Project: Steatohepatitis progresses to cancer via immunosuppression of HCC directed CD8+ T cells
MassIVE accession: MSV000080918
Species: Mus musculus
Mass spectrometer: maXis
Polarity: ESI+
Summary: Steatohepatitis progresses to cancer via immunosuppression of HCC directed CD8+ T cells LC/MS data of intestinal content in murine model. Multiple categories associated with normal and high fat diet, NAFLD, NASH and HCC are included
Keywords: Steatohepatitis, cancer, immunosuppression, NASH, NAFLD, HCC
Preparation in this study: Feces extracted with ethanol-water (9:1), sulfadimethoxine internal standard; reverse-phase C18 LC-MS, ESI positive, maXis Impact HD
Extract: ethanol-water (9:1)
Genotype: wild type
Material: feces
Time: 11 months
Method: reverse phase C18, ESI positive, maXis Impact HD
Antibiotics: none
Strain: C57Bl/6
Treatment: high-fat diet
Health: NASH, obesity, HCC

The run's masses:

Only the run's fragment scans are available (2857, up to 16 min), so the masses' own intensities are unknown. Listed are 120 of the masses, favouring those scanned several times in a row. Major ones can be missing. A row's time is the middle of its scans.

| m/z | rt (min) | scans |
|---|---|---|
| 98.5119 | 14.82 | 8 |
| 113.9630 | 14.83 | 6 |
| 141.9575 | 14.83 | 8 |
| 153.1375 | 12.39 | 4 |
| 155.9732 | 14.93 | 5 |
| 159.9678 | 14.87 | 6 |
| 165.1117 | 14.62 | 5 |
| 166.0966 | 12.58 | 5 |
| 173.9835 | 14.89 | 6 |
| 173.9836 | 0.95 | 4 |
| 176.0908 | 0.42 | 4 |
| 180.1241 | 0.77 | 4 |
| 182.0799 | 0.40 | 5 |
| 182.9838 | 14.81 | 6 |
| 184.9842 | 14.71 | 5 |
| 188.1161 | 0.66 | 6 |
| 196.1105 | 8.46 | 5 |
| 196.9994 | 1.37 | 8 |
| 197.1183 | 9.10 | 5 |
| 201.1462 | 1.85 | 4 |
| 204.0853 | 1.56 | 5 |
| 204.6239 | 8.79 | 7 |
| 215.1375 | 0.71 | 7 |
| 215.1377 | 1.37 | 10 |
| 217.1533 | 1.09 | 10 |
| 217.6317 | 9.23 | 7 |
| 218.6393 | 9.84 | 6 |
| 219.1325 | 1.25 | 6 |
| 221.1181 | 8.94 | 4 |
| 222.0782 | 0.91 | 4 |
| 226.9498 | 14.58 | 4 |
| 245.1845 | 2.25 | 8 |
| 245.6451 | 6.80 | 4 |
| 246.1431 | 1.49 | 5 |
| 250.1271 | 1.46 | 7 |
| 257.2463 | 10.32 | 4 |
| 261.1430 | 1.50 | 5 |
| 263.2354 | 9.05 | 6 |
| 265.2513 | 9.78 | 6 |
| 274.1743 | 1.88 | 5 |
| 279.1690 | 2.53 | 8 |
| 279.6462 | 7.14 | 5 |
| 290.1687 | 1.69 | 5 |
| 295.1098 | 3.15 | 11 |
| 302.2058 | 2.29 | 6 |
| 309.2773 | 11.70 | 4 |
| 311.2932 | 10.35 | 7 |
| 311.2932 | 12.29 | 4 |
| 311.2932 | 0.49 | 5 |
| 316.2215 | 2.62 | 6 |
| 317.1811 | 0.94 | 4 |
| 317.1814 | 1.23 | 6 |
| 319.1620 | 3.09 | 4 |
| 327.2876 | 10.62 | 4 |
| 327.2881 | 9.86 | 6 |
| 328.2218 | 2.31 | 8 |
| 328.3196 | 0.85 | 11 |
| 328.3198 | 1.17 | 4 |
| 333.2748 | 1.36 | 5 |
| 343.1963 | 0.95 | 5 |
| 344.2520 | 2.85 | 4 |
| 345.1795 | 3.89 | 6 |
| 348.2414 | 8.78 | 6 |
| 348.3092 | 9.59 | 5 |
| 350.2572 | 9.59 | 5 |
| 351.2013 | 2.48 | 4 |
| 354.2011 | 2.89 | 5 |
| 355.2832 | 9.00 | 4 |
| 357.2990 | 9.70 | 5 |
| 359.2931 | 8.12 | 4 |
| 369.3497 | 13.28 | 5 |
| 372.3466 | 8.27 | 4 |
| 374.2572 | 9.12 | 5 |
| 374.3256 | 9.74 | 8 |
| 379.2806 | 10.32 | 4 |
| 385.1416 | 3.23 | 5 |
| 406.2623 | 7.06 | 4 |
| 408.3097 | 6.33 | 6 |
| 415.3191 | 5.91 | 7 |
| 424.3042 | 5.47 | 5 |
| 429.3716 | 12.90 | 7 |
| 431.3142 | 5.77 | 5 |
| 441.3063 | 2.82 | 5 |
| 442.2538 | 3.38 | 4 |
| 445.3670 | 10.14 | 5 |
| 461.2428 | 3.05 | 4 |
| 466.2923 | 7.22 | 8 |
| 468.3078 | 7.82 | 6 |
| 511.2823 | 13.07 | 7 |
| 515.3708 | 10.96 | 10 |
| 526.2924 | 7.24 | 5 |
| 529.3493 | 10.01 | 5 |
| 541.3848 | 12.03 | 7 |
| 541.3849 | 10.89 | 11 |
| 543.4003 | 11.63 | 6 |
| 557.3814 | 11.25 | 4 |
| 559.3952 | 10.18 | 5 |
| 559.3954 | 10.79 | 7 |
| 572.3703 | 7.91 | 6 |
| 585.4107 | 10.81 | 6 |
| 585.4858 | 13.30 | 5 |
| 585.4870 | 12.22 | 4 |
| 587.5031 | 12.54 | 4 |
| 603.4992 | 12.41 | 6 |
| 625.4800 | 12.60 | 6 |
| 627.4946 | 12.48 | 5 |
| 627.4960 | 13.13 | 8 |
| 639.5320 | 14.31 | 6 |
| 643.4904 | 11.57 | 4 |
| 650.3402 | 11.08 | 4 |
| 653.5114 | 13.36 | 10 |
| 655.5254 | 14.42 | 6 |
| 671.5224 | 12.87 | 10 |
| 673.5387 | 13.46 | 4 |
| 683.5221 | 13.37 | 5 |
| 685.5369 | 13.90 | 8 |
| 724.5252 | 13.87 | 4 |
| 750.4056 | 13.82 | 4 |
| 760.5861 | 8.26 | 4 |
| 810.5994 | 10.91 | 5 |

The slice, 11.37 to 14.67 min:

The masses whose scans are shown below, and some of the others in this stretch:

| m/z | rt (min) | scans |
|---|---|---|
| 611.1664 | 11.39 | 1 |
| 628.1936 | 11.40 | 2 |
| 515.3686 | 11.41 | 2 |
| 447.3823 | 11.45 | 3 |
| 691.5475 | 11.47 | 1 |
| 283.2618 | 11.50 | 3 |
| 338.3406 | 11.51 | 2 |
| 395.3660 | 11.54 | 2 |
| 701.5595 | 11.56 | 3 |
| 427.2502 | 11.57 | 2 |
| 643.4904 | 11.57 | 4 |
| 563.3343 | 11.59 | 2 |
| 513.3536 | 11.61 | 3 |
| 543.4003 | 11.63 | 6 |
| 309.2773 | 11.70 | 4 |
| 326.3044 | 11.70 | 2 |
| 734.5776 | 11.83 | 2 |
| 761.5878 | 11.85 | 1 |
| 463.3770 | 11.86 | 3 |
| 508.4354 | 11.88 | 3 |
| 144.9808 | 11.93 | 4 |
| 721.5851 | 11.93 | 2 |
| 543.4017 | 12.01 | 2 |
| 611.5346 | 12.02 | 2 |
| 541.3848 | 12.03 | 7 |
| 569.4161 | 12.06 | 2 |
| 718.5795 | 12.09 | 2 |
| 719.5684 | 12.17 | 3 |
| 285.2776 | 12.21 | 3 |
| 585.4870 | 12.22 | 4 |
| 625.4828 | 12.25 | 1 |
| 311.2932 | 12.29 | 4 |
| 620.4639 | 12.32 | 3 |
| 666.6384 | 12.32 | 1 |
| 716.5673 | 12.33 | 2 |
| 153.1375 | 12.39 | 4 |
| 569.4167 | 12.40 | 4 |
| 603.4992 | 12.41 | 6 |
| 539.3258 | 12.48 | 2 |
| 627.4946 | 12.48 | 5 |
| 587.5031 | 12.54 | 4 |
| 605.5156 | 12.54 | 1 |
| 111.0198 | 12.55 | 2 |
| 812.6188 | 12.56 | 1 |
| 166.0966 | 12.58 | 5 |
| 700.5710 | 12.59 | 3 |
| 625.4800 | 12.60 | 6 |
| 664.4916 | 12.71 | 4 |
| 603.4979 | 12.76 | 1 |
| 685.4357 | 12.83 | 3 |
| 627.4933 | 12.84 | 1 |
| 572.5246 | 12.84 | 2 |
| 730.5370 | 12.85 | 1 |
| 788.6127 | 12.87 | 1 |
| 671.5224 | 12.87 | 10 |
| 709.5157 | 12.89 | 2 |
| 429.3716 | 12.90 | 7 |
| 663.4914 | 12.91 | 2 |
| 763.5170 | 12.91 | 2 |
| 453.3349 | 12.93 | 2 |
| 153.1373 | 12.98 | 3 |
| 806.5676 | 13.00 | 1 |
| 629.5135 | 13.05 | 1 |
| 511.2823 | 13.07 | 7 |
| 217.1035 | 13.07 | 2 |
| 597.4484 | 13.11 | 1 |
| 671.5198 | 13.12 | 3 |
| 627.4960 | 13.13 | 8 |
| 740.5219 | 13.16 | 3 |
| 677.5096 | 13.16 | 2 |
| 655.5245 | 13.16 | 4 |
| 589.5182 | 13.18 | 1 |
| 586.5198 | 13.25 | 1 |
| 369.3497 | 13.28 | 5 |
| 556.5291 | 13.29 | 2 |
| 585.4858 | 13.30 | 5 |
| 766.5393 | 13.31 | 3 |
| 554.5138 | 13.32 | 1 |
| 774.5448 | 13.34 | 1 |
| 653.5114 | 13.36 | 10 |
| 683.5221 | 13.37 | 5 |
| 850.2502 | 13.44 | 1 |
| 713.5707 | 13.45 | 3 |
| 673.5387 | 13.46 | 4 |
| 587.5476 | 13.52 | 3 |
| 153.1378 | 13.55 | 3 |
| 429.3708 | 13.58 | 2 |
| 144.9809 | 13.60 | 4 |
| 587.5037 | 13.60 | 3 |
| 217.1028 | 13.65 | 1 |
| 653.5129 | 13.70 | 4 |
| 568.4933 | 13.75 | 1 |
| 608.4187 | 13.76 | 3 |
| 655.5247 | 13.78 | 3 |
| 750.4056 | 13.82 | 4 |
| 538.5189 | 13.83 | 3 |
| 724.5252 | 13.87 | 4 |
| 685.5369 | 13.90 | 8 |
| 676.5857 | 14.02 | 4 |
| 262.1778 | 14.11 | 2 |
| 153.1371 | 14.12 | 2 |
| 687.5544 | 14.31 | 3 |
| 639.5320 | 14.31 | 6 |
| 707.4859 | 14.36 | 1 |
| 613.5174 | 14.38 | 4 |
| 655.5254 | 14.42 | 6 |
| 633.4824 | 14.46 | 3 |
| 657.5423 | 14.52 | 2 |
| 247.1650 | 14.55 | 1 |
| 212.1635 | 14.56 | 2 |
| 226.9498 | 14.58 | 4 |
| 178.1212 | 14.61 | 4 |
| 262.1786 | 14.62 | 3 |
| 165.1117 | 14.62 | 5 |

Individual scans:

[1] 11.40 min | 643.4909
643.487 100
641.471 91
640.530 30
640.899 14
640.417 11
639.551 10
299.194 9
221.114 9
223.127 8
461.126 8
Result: Ion formula probably C38H68NaO6+. A better scan would help confirm this.

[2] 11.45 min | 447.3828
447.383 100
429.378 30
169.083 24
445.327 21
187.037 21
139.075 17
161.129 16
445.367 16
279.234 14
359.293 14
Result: Ion formula probably C29H51O3+. A better scan would help confirm this.

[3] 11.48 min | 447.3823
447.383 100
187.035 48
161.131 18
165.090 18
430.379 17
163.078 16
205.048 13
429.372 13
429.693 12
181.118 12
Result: Assigned ions: 429.372 C29H49O2+, 165.090 C10H13O2+, 161.131 C12H17+. Likely formula C29H50O3 ([M+H]+, ion C29H51O3+).

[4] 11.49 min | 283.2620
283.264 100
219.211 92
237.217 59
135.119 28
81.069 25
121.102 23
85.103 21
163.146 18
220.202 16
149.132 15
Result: A weak lead: FA 16:1 ethyl ester, C18H34O2, [M+H]+. A better scan would help confirm this.

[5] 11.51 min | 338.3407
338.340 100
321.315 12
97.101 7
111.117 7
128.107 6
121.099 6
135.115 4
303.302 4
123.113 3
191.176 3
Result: Likely the lipid FA 22:1 amide (C22H43NO, [M+H]+).

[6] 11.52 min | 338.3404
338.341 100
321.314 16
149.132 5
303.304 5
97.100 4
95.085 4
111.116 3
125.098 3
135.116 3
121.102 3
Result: Composition C22H44NO+; not identified further. Likely class: Fatty Acyls.

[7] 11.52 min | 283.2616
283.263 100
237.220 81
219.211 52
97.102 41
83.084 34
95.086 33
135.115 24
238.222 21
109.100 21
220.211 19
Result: Assigned product ions: 237.220 C16H29O+, 219.211 C16H27+, 97.102 C7H13+. A weak lead: FA 16:1 ethyl ester, C18H34O2, [M+H]+.

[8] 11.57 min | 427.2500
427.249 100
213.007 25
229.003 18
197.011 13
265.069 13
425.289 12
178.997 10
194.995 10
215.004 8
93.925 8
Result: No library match. No formula scored well.

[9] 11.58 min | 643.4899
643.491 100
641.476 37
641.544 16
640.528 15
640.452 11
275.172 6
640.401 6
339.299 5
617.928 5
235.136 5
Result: Ion formula probably C38H68NaO6+. A better scan would help confirm this.

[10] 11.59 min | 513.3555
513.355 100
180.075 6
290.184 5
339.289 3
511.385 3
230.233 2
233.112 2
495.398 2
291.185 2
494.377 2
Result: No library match. No formula scored well.

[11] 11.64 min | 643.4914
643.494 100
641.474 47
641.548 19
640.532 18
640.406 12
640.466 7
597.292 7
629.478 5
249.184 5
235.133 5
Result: Ion formula probably C38H68NaO6+. A better scan would help confirm this.

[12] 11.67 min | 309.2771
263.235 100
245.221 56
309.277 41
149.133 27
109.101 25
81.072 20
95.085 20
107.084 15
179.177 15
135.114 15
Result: Composition C20H37O2+; not identified further.

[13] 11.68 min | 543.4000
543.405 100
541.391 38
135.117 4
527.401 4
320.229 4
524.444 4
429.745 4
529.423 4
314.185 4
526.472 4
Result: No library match. No formula scored well. By mass alone: 135.117 C10H15+.

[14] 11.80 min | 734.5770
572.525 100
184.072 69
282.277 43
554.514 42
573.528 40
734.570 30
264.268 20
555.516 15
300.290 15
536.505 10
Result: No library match. No formula scored well. Losses from the precursor: C6H10O5 to 572.525, C6H12O6 to 554.514.

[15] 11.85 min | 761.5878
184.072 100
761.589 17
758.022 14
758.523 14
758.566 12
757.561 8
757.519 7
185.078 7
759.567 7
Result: A weak lead: PC 34:1, C42H82NO8P, [M+H]+. What was isolated is the M+1 isotope of that ion.

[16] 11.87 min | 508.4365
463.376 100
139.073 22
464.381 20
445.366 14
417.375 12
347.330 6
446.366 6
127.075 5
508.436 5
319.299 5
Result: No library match. Formula candidates: C31H58NO4+, score 0.54. Losses from the precursor: C2H7N to 463.376, C3H9NO2 to 417.375.

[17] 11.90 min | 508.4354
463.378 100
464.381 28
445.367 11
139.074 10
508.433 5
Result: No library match. Formula candidates: C31H58NO4+, score 0.67. Under C31H58NO4+: assigned ions: 463.378 C29H51O4+, 445.367 C29H49O3+. Losses from the precursor: C2H7N to 463.378.

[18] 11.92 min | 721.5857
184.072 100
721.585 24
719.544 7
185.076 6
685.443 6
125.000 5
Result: Fragments: 184.072 C5H15NO4P+, 125.000 C2H6O4P+. Likely formula C39H81N2O7P ([M+H]+, ion C39H82N2O7P+).

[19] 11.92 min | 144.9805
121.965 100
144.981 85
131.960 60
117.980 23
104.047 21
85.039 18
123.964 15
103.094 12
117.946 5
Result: Reads as inorganic or metal-containing ion.

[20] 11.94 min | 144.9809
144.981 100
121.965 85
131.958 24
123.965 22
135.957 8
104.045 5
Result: Reads as inorganic or metal-containing ion.

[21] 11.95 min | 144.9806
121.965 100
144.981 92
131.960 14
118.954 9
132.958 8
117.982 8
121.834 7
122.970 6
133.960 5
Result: Reads as inorganic or metal-containing ion.

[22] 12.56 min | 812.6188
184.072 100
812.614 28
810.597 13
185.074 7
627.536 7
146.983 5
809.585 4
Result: Likely formula C46H86NO8P ([M+H]+, ion C46H87NO8P+). Likely class: Glycerophospholipids.

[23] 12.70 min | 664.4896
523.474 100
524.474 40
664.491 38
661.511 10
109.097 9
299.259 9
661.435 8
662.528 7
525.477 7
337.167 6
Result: Fragments are those of a phosphatidylethanolamine. Mass fits PE 30:0, C35H70NO8P, as [M+H]+. Only the total of carbons and double bonds is known.

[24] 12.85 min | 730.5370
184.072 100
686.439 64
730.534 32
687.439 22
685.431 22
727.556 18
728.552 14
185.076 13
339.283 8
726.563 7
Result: Fragments are those of a phosphatidylcholine. Mass fits PC 32:2, C40H76NO8P, as [M+H]+.

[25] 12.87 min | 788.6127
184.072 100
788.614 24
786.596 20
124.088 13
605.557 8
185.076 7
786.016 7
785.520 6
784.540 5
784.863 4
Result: phosphatidylcholine; PC 36:1; C44H86NO8P; [M+H]+.

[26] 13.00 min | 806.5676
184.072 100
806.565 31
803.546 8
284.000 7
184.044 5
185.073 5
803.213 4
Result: [M+H]+ of PC 38:6, C46H80NO8P (rule-based lipid annotation).

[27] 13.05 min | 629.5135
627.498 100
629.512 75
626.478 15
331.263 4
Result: Ion formula probably C38H70NaO5+. This ion alone may not settle the call.

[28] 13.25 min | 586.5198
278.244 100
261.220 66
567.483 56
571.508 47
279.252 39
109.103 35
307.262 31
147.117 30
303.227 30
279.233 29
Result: Ion formula probably C38H68NO3+. A better scan would help confirm this.

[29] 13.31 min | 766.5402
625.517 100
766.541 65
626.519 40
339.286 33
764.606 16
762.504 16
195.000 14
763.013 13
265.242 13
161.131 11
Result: Likely the lipid PE 38:5 (C43H76NO8P, [M+H]+).

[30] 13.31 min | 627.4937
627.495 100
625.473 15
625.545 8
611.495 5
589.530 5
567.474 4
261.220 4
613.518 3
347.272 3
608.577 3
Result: Ion formula probably C40H67O5+. A better scan would help confirm this.

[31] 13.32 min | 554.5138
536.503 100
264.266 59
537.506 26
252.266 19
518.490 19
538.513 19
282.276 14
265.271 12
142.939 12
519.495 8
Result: Likely formula C34H67NO4 ([M+H]+, ion C34H68NO4+). Likely class: Organooxygen compounds.

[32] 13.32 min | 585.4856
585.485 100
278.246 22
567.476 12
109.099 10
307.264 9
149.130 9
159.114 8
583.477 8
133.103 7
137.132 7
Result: Ion formula probably C38H65O4+.

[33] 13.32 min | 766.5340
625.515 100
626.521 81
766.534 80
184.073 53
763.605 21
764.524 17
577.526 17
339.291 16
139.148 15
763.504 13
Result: Peaks explained: 626.521 C37H73NO4P+, 139.148 C10H19+. Composition C43H77NO8P+; not identified further.

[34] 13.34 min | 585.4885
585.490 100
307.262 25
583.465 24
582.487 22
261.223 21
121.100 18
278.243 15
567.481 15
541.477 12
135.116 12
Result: Ion formula probably C38H65O4+. A better scan would help confirm this.

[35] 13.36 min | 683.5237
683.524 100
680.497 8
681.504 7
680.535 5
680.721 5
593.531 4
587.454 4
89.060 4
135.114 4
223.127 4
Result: Ion formula probably C43H71O6+. A better scan would help confirm this.

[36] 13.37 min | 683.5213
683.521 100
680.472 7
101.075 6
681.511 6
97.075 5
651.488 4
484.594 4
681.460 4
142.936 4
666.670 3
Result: Ion formula probably C43H71O6+. A better scan would help confirm this.

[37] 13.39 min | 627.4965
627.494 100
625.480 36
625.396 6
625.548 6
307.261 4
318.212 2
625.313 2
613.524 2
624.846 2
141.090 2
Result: Ion formula probably C40H67O5+. A better scan would help confirm this.

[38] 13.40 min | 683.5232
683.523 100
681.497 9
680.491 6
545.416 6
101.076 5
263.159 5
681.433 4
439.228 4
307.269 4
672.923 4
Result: Ion formula probably C43H71O6+. A better scan would help confirm this.

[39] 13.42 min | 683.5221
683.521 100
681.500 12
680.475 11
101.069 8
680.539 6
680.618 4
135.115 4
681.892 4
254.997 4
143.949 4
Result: Ion formula probably C43H71O6+. A better scan would help confirm this.

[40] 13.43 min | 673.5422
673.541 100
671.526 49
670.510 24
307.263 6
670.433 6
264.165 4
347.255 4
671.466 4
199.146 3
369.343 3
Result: Ion formula probably C42H73O6+. A better scan would help confirm this.

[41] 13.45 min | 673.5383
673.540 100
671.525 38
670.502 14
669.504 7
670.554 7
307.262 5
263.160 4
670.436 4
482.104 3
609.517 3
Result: Peaks explained: 609.517 C41H69O3+, 307.262 C20H35O2+. Ion formula probably C42H73O6+.

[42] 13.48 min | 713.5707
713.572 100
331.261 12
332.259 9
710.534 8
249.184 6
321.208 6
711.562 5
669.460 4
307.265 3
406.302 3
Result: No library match. No formula scored well.

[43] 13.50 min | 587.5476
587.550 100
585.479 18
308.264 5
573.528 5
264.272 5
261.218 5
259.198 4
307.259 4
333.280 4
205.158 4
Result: Ion formula probably C36H72N2NaO2+. This ion alone may not settle the call.

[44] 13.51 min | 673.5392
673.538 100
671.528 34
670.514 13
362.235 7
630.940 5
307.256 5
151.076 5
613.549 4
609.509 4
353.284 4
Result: Ion formula probably C42H73O6+. A better scan would help confirm this.

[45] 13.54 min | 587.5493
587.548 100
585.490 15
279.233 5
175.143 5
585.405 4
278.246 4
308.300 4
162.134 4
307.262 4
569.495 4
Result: Ion formula probably C36H72N2NaO2+. This ion alone may not settle the call.

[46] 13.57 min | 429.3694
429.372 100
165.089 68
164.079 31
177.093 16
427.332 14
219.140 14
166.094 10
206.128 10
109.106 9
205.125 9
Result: Composition C29H49O2+; not identified further.

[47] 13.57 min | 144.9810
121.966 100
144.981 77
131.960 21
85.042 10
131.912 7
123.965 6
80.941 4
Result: Ion formula probably C5H2N2NaS+. A better scan would help confirm this. Much of the strong signal is not assigned to this ion.

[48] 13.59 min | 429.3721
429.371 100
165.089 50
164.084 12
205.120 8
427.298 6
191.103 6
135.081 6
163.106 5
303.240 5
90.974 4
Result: Composition C29H49O2+; not identified further.

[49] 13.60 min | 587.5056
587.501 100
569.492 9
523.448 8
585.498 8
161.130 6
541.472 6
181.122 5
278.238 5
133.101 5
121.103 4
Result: Ion formula probably C38H67O4+. A better scan would help confirm this.

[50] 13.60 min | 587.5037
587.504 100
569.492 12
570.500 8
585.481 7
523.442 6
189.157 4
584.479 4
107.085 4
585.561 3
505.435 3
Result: Ion formula probably C38H67O4+. A better scan would help confirm this.

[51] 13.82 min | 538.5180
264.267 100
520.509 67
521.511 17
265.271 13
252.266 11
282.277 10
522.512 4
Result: [M+H]+ of Cer 18:1;O2/16:0, C34H67NO3 (rule-based lipid annotation).

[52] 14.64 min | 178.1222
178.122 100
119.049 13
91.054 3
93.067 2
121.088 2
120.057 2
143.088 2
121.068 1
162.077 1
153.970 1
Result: Likely formula C11H15NO ([M+H]+, ion C11H16NO+).

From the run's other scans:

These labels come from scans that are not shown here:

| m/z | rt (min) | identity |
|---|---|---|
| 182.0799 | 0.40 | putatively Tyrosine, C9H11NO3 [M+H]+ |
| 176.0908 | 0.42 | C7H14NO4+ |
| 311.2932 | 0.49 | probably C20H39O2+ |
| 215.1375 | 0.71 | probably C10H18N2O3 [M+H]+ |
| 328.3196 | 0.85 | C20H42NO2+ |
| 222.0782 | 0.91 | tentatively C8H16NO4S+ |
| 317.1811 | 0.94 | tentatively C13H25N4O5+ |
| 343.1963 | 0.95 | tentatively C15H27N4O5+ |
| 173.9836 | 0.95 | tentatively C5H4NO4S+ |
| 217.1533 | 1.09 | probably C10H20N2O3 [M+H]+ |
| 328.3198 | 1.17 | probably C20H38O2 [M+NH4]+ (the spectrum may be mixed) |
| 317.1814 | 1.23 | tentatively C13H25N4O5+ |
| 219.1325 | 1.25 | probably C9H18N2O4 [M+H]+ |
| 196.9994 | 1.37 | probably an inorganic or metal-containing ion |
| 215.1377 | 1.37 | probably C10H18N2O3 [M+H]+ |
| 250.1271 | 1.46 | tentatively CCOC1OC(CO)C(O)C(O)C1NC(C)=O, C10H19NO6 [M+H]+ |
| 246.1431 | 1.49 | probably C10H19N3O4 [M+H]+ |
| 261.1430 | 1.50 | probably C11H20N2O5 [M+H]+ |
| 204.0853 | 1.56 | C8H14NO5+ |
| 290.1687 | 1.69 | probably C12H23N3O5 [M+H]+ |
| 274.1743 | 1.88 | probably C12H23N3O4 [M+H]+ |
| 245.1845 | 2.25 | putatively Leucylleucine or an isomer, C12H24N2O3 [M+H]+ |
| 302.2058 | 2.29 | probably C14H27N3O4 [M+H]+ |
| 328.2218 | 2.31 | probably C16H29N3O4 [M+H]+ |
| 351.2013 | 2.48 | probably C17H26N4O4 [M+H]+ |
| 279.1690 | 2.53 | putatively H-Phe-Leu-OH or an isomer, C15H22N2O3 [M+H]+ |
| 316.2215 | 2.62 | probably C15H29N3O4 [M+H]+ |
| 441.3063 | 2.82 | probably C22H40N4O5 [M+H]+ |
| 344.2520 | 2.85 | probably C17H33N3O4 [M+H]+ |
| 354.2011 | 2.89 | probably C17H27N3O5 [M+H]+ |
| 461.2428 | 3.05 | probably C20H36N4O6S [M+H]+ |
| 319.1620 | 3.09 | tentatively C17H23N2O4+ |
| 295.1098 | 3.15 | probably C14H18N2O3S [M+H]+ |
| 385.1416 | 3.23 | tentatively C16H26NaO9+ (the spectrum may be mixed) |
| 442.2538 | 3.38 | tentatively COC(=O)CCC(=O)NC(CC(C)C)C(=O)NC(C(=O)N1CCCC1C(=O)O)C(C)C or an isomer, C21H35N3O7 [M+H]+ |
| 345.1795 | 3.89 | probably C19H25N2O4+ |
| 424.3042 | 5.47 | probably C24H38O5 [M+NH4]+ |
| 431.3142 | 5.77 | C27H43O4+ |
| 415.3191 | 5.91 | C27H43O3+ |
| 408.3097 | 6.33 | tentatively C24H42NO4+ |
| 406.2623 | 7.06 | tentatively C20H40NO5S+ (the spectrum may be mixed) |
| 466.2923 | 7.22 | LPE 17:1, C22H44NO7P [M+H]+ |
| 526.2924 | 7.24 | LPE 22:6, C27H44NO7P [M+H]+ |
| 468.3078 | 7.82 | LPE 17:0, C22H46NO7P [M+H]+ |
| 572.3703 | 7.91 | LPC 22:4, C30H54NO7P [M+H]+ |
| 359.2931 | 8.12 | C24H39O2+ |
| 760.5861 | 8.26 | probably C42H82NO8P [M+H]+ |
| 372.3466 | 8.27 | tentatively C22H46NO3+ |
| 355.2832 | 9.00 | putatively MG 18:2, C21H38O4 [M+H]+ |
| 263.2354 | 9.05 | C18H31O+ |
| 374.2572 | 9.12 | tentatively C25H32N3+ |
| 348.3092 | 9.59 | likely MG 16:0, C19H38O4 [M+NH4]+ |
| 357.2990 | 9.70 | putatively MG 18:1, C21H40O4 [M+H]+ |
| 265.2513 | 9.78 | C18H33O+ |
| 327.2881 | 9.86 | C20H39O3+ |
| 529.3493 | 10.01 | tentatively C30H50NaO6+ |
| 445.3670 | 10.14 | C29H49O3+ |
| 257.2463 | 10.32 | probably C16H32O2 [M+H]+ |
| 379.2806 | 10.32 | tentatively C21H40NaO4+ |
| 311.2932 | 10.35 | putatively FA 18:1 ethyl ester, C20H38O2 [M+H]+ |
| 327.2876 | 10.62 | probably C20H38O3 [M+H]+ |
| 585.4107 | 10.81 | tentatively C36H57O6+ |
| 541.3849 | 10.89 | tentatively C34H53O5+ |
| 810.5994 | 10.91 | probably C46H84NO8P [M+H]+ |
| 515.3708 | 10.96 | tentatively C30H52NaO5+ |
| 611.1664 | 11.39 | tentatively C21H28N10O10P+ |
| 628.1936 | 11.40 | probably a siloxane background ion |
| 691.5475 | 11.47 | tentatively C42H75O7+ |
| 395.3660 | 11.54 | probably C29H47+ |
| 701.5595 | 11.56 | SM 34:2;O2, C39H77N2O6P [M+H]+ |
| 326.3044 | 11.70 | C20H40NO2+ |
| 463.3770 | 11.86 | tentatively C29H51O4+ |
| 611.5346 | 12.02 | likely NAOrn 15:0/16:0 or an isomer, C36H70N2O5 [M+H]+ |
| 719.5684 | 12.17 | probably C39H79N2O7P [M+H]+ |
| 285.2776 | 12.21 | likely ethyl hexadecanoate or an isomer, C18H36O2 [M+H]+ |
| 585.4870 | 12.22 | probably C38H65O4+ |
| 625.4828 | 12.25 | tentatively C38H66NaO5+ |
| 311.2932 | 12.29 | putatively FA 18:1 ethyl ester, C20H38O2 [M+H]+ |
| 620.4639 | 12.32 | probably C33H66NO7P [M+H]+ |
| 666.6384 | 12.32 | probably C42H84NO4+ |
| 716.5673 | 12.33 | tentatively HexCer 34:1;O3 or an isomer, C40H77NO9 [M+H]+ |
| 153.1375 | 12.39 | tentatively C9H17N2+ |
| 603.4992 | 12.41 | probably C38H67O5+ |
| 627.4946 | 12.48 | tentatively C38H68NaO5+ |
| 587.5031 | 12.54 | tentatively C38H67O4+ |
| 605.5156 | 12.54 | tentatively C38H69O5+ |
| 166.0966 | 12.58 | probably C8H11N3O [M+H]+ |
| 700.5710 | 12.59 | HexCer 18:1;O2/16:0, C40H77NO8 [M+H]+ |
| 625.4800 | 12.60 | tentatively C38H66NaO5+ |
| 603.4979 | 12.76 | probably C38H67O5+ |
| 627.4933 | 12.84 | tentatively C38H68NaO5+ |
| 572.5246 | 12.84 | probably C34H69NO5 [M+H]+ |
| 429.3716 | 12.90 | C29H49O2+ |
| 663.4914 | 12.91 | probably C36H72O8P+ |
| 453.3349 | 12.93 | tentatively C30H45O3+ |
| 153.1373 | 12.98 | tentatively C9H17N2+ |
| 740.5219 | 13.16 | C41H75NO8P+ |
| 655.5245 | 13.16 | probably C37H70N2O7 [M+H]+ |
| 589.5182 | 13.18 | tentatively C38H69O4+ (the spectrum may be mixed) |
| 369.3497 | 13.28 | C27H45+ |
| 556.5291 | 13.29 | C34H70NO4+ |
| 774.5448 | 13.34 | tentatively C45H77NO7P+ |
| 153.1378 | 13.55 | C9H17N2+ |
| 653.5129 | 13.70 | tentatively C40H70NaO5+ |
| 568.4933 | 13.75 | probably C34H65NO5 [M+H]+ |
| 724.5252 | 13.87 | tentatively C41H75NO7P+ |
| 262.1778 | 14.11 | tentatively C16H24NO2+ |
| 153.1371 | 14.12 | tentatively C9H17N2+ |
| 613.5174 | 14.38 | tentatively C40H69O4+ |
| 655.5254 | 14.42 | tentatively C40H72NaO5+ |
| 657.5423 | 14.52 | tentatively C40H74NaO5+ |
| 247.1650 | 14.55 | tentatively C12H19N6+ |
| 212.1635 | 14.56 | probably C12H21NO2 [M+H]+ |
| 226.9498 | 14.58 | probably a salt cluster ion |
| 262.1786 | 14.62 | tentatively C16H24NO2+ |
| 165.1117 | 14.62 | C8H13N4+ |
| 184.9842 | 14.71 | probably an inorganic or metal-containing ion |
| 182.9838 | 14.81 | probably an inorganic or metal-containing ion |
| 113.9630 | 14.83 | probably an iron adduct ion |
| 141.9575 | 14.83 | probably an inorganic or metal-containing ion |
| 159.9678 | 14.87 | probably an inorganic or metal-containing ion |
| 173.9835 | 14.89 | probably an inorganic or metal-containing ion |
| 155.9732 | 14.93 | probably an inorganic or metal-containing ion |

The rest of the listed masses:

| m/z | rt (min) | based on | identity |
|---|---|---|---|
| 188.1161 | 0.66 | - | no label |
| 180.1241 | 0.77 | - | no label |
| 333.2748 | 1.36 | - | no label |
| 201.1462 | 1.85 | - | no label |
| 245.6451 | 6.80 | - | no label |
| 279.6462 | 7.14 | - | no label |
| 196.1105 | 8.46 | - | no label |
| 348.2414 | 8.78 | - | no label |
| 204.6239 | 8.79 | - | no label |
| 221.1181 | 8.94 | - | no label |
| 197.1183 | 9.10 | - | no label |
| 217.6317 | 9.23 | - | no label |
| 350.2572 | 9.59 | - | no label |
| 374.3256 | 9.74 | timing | probably [M+NH4]+ of the molecule that gives 357.2990 (putatively MG 18:1) |
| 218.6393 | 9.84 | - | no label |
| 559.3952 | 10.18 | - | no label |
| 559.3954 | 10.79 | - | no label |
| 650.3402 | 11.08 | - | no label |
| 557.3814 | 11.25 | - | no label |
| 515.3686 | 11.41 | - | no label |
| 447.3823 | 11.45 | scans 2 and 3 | probably C29H50O3 [M+H]+ |
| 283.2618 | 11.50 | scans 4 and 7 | tentatively FA 16:1 ethyl ester, C18H34O2 [M+H]+ |
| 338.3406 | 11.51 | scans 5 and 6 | likely FA 22:1 amide, C22H43NO [M+H]+, usually a lab contaminant |
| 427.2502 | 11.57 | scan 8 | no label |
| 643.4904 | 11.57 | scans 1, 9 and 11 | tentatively C38H68NaO6+ |
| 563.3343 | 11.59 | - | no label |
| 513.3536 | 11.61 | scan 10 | no label |
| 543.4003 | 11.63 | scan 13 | no label |
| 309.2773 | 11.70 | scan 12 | C20H37O2+ |
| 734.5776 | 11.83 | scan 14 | no label |
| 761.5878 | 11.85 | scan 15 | perhaps an isotope peak of C42H83NO8P+ |
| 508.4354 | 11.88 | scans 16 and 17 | no label |
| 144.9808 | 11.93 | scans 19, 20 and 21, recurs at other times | probably an inorganic or metal-containing ion (perhaps background, or a peak's tail) |
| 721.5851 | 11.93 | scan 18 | probably C39H81N2O7P [M+H]+ |
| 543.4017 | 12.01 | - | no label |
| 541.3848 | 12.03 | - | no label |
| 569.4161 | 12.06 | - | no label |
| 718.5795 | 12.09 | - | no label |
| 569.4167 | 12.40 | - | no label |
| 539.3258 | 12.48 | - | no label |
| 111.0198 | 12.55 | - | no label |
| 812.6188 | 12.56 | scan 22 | probably C46H86NO8P [M+H]+ |
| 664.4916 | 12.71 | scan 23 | PE 30:0, C35H70NO8P [M+H]+ |
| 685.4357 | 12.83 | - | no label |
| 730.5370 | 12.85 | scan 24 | PC 32:2, C40H76NO8P [M+H]+ |
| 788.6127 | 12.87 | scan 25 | PC 36:1, C44H86NO8P [M+H]+ |
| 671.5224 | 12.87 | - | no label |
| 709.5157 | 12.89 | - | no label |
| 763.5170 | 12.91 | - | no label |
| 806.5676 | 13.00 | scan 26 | PC 38:6, C46H80NO8P [M+H]+ |
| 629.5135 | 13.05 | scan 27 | tentatively C38H70NaO5+ |
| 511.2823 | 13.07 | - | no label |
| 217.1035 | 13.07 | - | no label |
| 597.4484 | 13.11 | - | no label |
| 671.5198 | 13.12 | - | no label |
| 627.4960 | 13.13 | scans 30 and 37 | tentatively C40H67O5+ |
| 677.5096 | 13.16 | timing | probably [M+Na]+ of the molecule that gives 655.5245 (C37H70N2O7) |
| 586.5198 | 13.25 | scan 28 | tentatively C38H68NO3+ |
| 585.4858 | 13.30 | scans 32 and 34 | tentatively C38H65O4+ |
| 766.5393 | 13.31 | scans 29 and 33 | likely PE 38:5, C43H76NO8P [M+H]+ |
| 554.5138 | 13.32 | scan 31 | probably C34H67NO4 [M+H]+ |
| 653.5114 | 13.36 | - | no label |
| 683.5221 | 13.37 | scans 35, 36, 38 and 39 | tentatively C43H71O6+ |
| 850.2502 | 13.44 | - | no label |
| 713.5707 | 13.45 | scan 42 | no label |
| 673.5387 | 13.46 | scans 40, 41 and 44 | tentatively C42H73O6+ |
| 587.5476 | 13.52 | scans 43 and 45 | tentatively C36H72N2NaO2+ |
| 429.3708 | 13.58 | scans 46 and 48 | probably C29H49O2+ |
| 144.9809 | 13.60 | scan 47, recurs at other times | tentatively C5H2N2NaS+ (the spectrum may be mixed) (perhaps background, or a peak's tail) |
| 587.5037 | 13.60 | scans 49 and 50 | tentatively C38H67O4+ |
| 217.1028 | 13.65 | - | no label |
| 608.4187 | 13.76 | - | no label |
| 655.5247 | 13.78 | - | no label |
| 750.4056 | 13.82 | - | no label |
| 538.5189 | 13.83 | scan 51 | Cer 18:1;O2/16:0, C34H67NO3 [M+H]+ |
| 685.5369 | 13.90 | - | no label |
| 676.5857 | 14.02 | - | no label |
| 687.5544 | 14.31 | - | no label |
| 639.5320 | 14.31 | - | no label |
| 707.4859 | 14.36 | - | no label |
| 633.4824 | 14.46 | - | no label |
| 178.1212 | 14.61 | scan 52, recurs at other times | probably C11H15NO [M+H]+ (perhaps background, or a peak's tail) |
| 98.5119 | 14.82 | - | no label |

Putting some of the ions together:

- At 9.70 min, 2 masses probably come from one molecule, putatively MG 18:1 (C21H40O4): 357.2990 [M+H]+ and 374.3256 [M+NH4]+.
- At 13.16 min, 2 masses probably come from one molecule, C37H70N2O7: 655.5245 [M+H]+ and 677.5096 [M+Na]+.